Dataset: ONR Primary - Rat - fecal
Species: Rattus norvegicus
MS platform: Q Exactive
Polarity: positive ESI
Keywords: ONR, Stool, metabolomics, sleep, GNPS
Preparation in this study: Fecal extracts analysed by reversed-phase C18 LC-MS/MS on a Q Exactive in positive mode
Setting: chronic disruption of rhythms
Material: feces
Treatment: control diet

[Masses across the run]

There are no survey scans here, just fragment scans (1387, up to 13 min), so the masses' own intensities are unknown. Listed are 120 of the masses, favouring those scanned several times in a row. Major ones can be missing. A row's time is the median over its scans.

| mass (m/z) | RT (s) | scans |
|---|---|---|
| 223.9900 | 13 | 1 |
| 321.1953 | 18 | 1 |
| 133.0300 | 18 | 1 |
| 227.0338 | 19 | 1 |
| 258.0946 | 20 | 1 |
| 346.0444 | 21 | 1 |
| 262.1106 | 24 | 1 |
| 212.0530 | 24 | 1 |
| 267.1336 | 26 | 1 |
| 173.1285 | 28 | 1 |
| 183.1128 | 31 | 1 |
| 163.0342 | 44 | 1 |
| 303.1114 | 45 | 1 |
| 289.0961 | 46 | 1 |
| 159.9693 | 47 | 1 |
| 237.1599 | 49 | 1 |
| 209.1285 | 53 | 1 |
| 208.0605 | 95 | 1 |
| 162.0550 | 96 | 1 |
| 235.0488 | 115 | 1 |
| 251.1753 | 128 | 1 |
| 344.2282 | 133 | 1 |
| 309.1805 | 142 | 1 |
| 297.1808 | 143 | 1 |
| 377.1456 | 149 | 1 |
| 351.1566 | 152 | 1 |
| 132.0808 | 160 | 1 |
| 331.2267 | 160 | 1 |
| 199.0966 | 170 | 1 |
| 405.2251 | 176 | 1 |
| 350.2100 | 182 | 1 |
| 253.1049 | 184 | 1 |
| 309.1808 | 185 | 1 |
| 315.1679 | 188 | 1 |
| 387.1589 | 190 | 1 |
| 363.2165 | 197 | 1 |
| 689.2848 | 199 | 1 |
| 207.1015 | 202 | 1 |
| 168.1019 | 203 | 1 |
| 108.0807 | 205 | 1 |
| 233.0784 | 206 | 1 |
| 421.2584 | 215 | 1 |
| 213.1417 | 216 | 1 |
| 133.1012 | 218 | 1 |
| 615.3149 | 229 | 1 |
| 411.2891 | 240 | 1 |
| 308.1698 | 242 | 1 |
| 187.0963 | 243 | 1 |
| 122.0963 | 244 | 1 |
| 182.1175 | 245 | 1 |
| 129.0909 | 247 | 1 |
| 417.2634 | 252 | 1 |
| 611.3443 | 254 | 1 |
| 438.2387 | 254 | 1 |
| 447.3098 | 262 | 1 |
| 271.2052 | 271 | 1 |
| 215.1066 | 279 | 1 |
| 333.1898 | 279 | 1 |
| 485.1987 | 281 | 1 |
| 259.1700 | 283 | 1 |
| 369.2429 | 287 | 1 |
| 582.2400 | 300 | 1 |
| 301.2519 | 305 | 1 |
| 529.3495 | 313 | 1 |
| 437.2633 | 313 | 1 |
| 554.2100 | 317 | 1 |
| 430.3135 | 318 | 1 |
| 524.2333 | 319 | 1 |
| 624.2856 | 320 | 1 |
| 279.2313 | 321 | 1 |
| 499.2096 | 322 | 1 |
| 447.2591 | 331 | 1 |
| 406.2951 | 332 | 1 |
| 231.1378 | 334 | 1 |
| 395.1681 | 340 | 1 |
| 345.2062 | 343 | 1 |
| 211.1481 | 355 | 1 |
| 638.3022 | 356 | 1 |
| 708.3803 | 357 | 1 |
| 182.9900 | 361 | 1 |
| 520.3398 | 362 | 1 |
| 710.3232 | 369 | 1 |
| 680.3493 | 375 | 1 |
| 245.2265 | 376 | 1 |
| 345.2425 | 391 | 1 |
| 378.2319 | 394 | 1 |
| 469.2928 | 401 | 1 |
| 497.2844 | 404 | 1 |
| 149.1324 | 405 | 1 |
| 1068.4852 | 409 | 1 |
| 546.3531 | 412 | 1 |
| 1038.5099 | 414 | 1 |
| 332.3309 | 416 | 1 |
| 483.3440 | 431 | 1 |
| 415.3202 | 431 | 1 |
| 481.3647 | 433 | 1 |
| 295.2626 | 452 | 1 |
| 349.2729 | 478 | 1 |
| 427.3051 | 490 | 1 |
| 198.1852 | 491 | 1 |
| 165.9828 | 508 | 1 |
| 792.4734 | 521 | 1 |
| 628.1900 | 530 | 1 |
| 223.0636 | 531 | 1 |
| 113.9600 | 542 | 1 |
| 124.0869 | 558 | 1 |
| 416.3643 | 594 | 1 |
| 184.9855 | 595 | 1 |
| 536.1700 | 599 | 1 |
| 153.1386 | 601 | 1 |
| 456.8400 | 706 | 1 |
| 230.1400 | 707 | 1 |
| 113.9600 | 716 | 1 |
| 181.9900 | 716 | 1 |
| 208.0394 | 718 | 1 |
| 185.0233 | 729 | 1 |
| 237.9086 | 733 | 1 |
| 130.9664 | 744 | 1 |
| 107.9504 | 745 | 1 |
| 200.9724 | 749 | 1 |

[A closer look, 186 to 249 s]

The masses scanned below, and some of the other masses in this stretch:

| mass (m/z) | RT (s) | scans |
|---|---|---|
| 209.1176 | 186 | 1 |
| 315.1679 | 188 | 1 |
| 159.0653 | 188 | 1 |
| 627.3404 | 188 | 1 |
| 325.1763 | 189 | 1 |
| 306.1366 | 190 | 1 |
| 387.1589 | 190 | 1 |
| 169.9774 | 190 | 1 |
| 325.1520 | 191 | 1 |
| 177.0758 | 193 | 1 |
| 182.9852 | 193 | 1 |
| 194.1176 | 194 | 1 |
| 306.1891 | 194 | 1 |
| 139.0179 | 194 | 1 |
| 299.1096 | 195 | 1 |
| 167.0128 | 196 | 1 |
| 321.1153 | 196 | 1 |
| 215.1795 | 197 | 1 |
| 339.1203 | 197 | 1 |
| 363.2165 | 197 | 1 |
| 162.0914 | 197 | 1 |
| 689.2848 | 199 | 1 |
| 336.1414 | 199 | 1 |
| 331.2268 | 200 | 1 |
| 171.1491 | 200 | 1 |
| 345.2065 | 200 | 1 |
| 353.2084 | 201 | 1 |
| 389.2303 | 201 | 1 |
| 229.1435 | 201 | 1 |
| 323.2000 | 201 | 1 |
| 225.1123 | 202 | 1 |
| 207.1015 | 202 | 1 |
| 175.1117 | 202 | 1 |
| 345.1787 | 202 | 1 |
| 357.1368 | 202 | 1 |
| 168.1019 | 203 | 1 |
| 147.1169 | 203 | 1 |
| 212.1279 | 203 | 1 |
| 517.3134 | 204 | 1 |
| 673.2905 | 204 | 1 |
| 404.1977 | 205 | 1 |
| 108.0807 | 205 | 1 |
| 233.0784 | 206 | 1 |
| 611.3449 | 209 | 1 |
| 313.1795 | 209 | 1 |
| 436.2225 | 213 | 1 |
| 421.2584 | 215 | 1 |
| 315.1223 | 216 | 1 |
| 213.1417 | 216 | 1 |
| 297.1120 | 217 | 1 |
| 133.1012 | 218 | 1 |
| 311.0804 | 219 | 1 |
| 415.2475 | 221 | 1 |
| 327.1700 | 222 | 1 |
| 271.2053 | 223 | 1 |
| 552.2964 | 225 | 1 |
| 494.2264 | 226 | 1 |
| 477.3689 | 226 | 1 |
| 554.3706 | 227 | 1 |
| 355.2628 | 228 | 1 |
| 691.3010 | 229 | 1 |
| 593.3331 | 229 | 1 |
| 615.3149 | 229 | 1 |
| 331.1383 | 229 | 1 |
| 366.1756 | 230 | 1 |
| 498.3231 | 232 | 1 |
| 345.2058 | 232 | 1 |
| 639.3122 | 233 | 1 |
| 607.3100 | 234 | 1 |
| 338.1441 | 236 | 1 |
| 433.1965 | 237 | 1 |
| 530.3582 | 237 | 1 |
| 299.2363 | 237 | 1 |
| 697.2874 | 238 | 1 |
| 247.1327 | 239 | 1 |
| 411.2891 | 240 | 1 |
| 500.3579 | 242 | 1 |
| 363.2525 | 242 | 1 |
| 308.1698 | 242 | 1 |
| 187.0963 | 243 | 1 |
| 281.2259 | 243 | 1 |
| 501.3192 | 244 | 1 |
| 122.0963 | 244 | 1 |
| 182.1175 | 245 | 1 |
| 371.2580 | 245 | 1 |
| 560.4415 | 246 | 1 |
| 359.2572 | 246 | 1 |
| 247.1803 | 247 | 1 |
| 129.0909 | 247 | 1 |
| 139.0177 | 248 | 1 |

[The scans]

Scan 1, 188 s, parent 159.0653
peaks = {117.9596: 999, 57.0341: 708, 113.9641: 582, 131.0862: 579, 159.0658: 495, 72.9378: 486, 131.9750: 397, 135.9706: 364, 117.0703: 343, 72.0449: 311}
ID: Ion formula probably C7H11O4+. A better scan would help confirm this. Some main peaks are unassigned, so the spectrum may be mixed.

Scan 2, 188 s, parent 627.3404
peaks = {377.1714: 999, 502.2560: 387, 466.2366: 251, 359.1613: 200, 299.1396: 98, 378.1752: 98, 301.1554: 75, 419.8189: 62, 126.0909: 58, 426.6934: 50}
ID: Ion formula probably C33H47N4O8+. Confidence 0.63.
Annotated peaks: m/z 502.2560 C26H36N3O7+; m/z 466.2366 C31H32NO3+; m/z 377.1714 C19H25N2O6+; m/z 359.1613 C19H23N2O5+; m/z 301.1554 C17H21N2O3+; m/z 299.1396 C17H19N2O3+; m/z 126.0909 C7H12NO+

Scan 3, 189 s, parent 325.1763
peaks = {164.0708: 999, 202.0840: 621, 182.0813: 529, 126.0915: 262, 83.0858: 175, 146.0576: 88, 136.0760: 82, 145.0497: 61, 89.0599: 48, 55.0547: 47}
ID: The ion is C19H26NaO3+. This ion alone may not settle the call. Some main peaks are unassigned, so the spectrum may be mixed.

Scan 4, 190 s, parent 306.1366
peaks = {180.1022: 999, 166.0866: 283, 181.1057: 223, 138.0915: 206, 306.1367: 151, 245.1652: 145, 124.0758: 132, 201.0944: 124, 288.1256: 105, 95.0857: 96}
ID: Likely formula C13H23NO5S ([M+H]+, ion C13H24NO5S+). A better scan would help confirm this. Confidence 0.87.
Annotated peaks: m/z 306.1367 precursor; m/z 288.1256 C13H22NO4S+ (H2O lost); m/z 201.0944 C10H17O2S+; m/z 180.1022 C10H14NO2+; m/z 166.0866 C9H12NO2+; m/z 138.0915 C8H12NO+; m/z 124.0758 C7H10NO+; m/z 95.0857 C7H11+

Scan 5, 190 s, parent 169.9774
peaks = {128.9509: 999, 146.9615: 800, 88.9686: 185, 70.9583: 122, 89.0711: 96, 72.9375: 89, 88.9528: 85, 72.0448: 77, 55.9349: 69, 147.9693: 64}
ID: Reads as inorganic or metal-containing ion. Confidence 0.80.

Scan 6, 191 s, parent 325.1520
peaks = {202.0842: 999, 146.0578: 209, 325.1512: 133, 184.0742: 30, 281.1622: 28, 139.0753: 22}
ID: Likely formula C17H22N2O3 ([M+Na]+, ion C17H22N2NaO3+). Confidence 0.72.
Annotated peaks: m/z 325.1512 precursor; m/z 202.0842 C10H13NNaO2+; m/z 146.0578 C7H9NNaO+

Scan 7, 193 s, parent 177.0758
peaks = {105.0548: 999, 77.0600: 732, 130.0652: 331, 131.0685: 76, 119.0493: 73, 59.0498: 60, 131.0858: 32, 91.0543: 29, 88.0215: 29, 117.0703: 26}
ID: Likely formula C7H12O5 ([M+H]+, ion C7H13O5+). Confidence 0.79.
Annotated peaks: m/z 105.0548 C4H9O3+ (C3H4O2 lost); m/z 77.0600 C3H9O2+; m/z 59.0498 C3H7O+

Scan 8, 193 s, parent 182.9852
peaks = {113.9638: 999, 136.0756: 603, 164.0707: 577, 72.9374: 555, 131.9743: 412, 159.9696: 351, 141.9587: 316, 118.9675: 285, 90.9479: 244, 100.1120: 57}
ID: Likely iron adduct ion: FeC5H7N2O2+. A better scan would help confirm this. Confidence 0.92.

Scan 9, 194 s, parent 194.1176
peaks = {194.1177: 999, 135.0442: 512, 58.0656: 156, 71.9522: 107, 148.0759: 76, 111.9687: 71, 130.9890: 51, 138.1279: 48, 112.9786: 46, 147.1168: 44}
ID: Likely formula C11H16NO2 ([M]+, ion C11H16NO2+). Confidence 0.77.
Annotated peaks: m/z 194.1177 precursor; m/z 148.0759 C9H10NO+ (C2H6O lost); m/z 138.1279 C9H16N+ (C2O2 lost); m/z 135.0442 C8H7O2+ (C3H9N lost); m/z 58.0656 C3H8N+
Possible structures for C11H16NO2 [M]+ (probability): 0.48 (4-carboxyphenyl)methyl-trimethylazanium, C[N+](C)(C)Cc1ccc(C(=O)O)cc1; 0.03 (3-carboxyphenyl)methyl-trimethylazanium, C[N+](C)(C)Cc1cccc(C(=O)O)c1; 0.49 other

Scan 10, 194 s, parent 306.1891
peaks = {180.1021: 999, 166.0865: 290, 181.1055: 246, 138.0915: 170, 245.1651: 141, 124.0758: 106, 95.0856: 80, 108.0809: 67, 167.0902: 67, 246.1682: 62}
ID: Ion formula probably C17H25N2O3+. What was isolated is the M+1 isotope of that ion. Confidence 0.77.

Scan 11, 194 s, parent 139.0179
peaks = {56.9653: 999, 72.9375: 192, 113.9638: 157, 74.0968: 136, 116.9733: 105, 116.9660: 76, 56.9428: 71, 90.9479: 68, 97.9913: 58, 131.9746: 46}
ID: Reads as inorganic or metal-containing ion. Confidence 0.80.

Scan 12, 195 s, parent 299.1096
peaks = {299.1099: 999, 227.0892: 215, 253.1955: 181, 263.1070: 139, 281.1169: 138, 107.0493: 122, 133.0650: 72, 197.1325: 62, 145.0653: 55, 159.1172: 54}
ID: [M+Na]+ of C12H20O7; best candidate, uncertain: 3R-[3R-(3R-Hydroxybutyryloxy)-butyryloxy)buteric acid, CC(O)CC(=O)OC(C)CC(=O)OC(C)CC(=O)O. A better scan would help confirm this. Confidence 0.50.
Annotated peaks: m/z 299.1099 precursor; m/z 227.0892 C9H16NaO5+ (C3H4O2 lost); m/z 145.0653 C10H9O+; m/z 133.0650 C9H9O+; m/z 107.0493 C7H7O+
Possible structures for C12H20O7 [M+Na]+ (probability): 0.50 3R-[3R-(3R-Hydroxybutyryloxy)-butyryloxy)buteric acid, CC(O)CC(=O)OC(C)CC(=O)OC(C)CC(=O)O; 0.03 2-[3-(4-hydroxybutanoyloxy)butanoyloxy]butanoic acid, CCC(OC(=O)CC(C)OC(=O)CCCO)C(=O)O; 0.47 other

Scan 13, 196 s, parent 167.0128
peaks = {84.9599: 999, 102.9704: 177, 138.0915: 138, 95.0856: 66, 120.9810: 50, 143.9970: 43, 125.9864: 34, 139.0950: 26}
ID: Reads as inorganic or metal-containing ion. Confidence 0.80.

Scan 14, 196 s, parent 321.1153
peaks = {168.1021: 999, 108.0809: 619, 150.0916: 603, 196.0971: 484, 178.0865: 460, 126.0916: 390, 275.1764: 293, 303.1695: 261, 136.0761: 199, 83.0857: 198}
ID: Low-mass fragments fit 126.0916 C7H12NO+, 108.0809 C7H10N+, 83.0857 C6H11+. No formula scored well. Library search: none.

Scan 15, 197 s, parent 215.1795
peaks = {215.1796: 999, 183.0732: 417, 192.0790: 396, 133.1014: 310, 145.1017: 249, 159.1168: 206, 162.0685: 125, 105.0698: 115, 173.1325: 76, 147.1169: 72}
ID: The ion is C16H23+.

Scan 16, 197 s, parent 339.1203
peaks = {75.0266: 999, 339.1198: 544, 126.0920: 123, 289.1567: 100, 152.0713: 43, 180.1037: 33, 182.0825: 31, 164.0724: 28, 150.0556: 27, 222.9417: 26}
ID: The ion is C18H20NaO5+. This ion alone may not settle the call. Some main peaks are unassigned, so the spectrum may be mixed.

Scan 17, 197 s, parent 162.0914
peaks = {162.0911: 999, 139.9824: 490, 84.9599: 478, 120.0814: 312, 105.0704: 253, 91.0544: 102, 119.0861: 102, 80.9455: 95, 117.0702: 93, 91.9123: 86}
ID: The ion is C10H12NO+.

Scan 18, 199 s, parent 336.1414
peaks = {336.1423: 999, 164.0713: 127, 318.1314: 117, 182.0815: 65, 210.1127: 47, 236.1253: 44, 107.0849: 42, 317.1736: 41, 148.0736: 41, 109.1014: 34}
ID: Ion formula probably C15H23NNaO6+. Confidence 0.74.
Annotated peaks: m/z 336.1423 precursor; m/z 318.1314 C15H21NNaO5+ (H2O lost); m/z 236.1253 C11H19NNaO3+; m/z 210.1127 C11H16NO3+; m/z 182.0815 C9H12NO3+; m/z 164.0713 C9H10NO2+; m/z 148.0736 C7H11NNaO+; m/z 109.1014 C8H13+; m/z 107.0849 C8H11+

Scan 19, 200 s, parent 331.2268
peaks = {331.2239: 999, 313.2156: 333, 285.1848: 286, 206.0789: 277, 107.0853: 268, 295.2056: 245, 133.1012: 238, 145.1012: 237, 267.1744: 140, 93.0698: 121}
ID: Precursor loses H2O to 313.2156, 2 H2O to 295.2056, C2H6O to 285.1848. Low-mass fragments fit 145.1012 C11H13+, 133.1012 C10H13+, 107.0853 C8H11+, 93.0698 C7H9+. No formula scored well. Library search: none.

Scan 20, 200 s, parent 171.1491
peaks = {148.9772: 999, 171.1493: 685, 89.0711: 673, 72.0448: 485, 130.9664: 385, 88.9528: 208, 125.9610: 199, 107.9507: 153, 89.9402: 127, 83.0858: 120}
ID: Ion formula probably C9H19N2O+.

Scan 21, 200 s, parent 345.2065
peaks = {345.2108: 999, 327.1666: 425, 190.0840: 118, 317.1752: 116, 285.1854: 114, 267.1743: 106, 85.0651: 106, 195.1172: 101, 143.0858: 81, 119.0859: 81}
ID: Precursor loses C2H4 to 317.1752, C2H4O2 to 285.1854. Low-mass fragments fit 143.0858 C11H11+, 119.0859 C9H11+, 85.0651 C5H9O+. No formula scored well. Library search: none.

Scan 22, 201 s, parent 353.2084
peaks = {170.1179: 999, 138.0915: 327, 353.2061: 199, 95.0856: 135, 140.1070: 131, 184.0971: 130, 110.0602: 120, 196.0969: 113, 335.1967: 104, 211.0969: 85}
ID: Ranked ion formulas (unconfirmed): C18H29N2O5+ 0.61. If right, neutral C18H28N2O5, [M+H]+. Under C18H29N2O5+: assigned product ions: 335.1967 C18H27N2O4+, 211.0969 C11H15O4+, 196.0969 C10H14NO3+, 184.0971 C9H14NO3+, 170.1179 C9H16NO2+, 140.1070 C8H14NO+, 138.0915 C8H12NO+, 110.0602 C6H8NO+, 95.0856 C7H11+. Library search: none.

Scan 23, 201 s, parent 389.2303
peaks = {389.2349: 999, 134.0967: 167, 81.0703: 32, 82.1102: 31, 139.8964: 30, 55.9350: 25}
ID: Low-mass fragments fit 134.0967 C9H12N+, 81.0703 C6H9+. No formula scored well. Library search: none.

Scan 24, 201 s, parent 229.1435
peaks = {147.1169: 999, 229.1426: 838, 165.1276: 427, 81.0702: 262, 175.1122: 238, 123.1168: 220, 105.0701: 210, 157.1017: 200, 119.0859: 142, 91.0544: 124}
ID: Precursor loses 3 H2O to 175.1122, CH2O2 + H2O to 165.1276. Low-mass fragments fit 165.1276 C11H17O+, 123.1168 C9H15+, 81.0702 C6H9+. No formula scored well. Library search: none.

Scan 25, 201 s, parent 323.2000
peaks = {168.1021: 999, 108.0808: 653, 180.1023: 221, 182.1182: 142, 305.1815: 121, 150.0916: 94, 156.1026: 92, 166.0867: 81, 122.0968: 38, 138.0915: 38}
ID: Low-mass fragments fit 108.0808 C7H10N+. No formula scored well. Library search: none.

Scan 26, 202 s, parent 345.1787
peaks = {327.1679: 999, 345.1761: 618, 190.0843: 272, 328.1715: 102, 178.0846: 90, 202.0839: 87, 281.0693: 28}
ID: Precursor loses H2O to 327.1679. Ranked ion formulas (unconfirmed): C17H26N2NaO4+ 0.43. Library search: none.

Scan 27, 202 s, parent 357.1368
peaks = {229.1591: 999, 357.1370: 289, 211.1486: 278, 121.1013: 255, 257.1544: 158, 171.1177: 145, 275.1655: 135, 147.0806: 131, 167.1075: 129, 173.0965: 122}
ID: Likely formula C17H24O6S ([M+H]+, ion C17H25O6S+). Confidence 0.72.
Annotated peaks: m/z 357.1370 precursor; m/z 275.1655 C17H23O3+ (H2O3S lost); m/z 257.1544 C17H21O2+; m/z 229.1591 C16H21O+; m/z 211.1486 C16H19+; m/z 173.0965 C12H13O+; m/z 171.1177 C13H15+; m/z 167.1075 C10H15O2+; m/z 147.0806 C10H11O+; m/z 121.1013 C9H13+

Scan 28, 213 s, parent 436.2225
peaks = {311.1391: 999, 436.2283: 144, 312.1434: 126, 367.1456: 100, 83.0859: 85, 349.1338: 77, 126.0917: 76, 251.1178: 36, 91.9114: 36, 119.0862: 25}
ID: Ion formula probably C25H30N3O4+. This ion alone may not settle the call. Confidence 0.65.
Annotated peaks: m/z 436.2283 precursor; m/z 311.1391 C18H19N2O3+; m/z 126.0917 C7H12NO+; m/z 83.0859 C6H11+

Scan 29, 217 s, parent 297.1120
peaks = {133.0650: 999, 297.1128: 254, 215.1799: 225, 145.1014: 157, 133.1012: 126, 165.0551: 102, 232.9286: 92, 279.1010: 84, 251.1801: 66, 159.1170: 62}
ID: Ion formula probably C18H17O4+. Confidence 0.78.
Annotated peaks: m/z 297.1128 precursor; m/z 279.1010 C18H15O3+ (H2O lost); m/z 165.0551 C9H9O3+; m/z 145.1014 C11H13+; m/z 133.1012 C10H13+; m/z 133.0650 C9H9O+

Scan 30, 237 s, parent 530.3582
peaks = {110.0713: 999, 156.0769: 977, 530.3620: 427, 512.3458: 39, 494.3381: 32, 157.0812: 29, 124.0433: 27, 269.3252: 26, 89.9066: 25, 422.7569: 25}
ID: Likely His-CDCA, CC(CCC(=O)NC(Cc1cnc[nH]1)C(=O)O)C1CCC2C3C(O)CC4CC(O)CCC4(C)C3CCC12C or a close isomer (C30H47N3O5, [M+H]+). Confidence 0.82. Class: Steroids and steroid derivatives.
Annotated peaks: m/z 530.3620 precursor; m/z 156.0769 C6H10N3O2+; m/z 110.0713 C5H8N3+

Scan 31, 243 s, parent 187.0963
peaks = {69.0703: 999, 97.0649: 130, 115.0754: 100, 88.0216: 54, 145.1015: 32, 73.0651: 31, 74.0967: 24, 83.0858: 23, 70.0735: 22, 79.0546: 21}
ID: The ion is C9H15O4+. Confidence 0.99.
Annotated peaks: m/z 115.0754 C6H11O2+ (C3H4O2 lost); m/z 97.0649 C6H9O+ (C3H6O3 lost); m/z 69.0703 C5H9+

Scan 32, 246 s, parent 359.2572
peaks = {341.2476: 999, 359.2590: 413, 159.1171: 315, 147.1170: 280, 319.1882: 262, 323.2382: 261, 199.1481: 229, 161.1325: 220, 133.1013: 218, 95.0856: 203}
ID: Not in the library, but it fragments like 9-acetyl-17-hydroxy-10,14-dimethyl-20-oxahexacyclo[11.9.0.0<2,10>.0<4,9>.0<14, 19>.0<19,21>]docosane (CC(=O)C12CCCCC1CC1C3CC4OC45CC(O)CCC5(C)C3CCC12C) offset by -28.0313 = -C2H4. That gives C23H34O3 ([M+H]+). The link is tentative.
Annotated peaks: m/z 359.2590 precursor; m/z 341.2476 C23H33O2+ (H2O lost); m/z 323.2382 C23H31O+ (2 H2O lost); m/z 199.1481 C15H19+; m/z 161.1325 C12H17+; m/z 159.1171 C12H15+; m/z 147.1170 C11H15+; m/z 133.1013 C10H13+; m/z 95.0856 C7H11+

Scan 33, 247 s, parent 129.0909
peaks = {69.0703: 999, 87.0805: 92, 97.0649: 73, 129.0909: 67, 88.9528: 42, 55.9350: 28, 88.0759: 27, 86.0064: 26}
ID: Likely formula C7H12O2 ([M+H]+, ion C7H13O2+). Confidence 0.76.
Annotated peaks: m/z 129.0909 precursor; m/z 97.0649 C6H9O+ (CH4O lost); m/z 87.0805 C5H11O+ (C2H2O lost); m/z 69.0703 C5H9+ (C2H4O2 lost)

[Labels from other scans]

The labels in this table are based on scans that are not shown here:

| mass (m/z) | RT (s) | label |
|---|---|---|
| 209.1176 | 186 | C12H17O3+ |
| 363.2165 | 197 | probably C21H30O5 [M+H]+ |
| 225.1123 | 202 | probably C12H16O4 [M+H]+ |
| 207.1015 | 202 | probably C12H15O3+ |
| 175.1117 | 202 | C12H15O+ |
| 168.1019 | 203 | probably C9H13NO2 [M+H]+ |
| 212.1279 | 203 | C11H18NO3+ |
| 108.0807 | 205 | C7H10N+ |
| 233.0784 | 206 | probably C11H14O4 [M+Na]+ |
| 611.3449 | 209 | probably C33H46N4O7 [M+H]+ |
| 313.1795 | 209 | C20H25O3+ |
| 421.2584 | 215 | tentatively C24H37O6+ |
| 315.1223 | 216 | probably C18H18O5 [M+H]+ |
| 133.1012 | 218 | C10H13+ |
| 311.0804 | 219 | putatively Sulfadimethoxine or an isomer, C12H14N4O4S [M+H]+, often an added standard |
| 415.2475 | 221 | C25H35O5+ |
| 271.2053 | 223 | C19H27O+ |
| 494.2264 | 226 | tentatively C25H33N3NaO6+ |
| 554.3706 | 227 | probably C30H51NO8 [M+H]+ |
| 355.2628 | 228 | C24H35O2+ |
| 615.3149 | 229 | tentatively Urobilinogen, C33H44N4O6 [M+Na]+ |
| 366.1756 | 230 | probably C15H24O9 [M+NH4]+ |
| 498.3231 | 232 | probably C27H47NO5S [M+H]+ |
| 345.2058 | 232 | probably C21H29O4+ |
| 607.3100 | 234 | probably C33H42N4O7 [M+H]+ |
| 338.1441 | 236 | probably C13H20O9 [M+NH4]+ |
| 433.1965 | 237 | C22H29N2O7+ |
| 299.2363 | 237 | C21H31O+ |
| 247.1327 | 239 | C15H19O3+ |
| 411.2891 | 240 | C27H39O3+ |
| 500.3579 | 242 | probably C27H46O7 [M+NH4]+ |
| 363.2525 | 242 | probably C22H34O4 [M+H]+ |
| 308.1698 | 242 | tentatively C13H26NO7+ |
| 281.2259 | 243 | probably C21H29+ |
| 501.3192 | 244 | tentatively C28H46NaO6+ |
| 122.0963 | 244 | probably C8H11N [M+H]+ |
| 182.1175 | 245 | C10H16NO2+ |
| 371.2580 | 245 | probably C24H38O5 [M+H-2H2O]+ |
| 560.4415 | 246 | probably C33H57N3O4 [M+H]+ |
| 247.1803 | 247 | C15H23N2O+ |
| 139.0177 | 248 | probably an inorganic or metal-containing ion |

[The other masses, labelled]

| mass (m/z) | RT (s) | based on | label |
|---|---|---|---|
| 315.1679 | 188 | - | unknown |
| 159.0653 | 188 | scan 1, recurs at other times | tentatively C7H11O4+ (the spectrum may be mixed) (perhaps background, or a peak's tail) |
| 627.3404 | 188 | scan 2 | tentatively C33H47N4O8+ |
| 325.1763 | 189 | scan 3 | probably C19H26NaO3+ (the spectrum may be mixed) |
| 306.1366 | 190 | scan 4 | probably C13H23NO5S [M+H]+ |
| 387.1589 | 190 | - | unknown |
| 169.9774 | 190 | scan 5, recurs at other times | probably an inorganic or metal-containing ion (perhaps background, or a peak's tail) |
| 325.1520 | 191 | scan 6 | probably C17H22N2O3 [M+Na]+ |
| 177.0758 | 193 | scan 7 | probably C7H12O5 [M+H]+ |
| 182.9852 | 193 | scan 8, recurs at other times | probably an iron adduct ion (perhaps background, or a peak's tail) |
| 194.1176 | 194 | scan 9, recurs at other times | probably C11H16NO2 [M]+ (perhaps background, or a peak's tail) |
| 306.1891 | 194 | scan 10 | perhaps an isotope peak of C17H25N2O3+ |
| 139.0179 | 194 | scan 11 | probably an inorganic or metal-containing ion |
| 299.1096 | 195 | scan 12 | tentatively 3R-[3R-(3R-Hydroxybutyryloxy)-butyryloxy)buteric acid, C12H20O7 [M+Na]+ |
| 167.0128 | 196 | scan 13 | probably an inorganic or metal-containing ion |
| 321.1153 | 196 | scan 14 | unknown |
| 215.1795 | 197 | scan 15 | probably C16H23+ |
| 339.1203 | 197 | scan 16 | probably C18H20NaO5+ (the spectrum may be mixed) |
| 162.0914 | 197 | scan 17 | probably C10H12NO+ |
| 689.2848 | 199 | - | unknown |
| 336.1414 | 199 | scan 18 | tentatively C15H23NNaO6+ |
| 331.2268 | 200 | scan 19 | unknown |
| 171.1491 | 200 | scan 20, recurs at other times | tentatively C9H19N2O+ (perhaps background, or a peak's tail) |
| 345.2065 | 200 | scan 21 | unknown |
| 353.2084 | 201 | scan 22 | unknown |
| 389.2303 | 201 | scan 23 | unknown |
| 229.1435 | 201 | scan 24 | unknown |
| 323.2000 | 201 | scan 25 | unknown |
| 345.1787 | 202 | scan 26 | unknown |
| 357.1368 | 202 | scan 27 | probably C17H24O6S [M+H]+ |
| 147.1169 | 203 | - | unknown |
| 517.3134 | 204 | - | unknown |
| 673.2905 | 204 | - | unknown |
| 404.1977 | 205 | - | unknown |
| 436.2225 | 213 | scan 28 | tentatively C25H30N3O4+ |
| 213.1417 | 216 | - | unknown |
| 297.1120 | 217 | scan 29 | tentatively C18H17O4+ |
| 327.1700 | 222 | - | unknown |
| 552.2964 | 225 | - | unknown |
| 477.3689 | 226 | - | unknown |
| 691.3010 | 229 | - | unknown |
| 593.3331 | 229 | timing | probably [M+H]+ of the molecule that gives 615.3149 (tentatively Urobilinogen) |
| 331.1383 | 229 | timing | probably [M+H-H2O]+ of the molecule that gives 366.1756 (C15H24O9) |
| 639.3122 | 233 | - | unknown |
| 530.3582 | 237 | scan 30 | likely His-CDCA or an isomer, C30H47N3O5 [M+H]+ |
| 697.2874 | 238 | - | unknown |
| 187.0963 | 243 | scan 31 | C9H15O4+ |
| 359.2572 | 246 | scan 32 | probably C23H34O3 [M+H]+ |
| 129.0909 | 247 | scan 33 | probably C7H12O2 [M+H]+ |

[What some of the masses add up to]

- At 229 s, 2 masses probably come from one molecule, tentatively Urobilinogen (C33H44N4O6): 615.3149 [M+Na]+ and 593.3331 [M+H]+.
- At 230 s, 2 masses probably come from one molecule, C15H24O9: 366.1756 [M+NH4]+ and 331.1383 [M+H-H2O]+.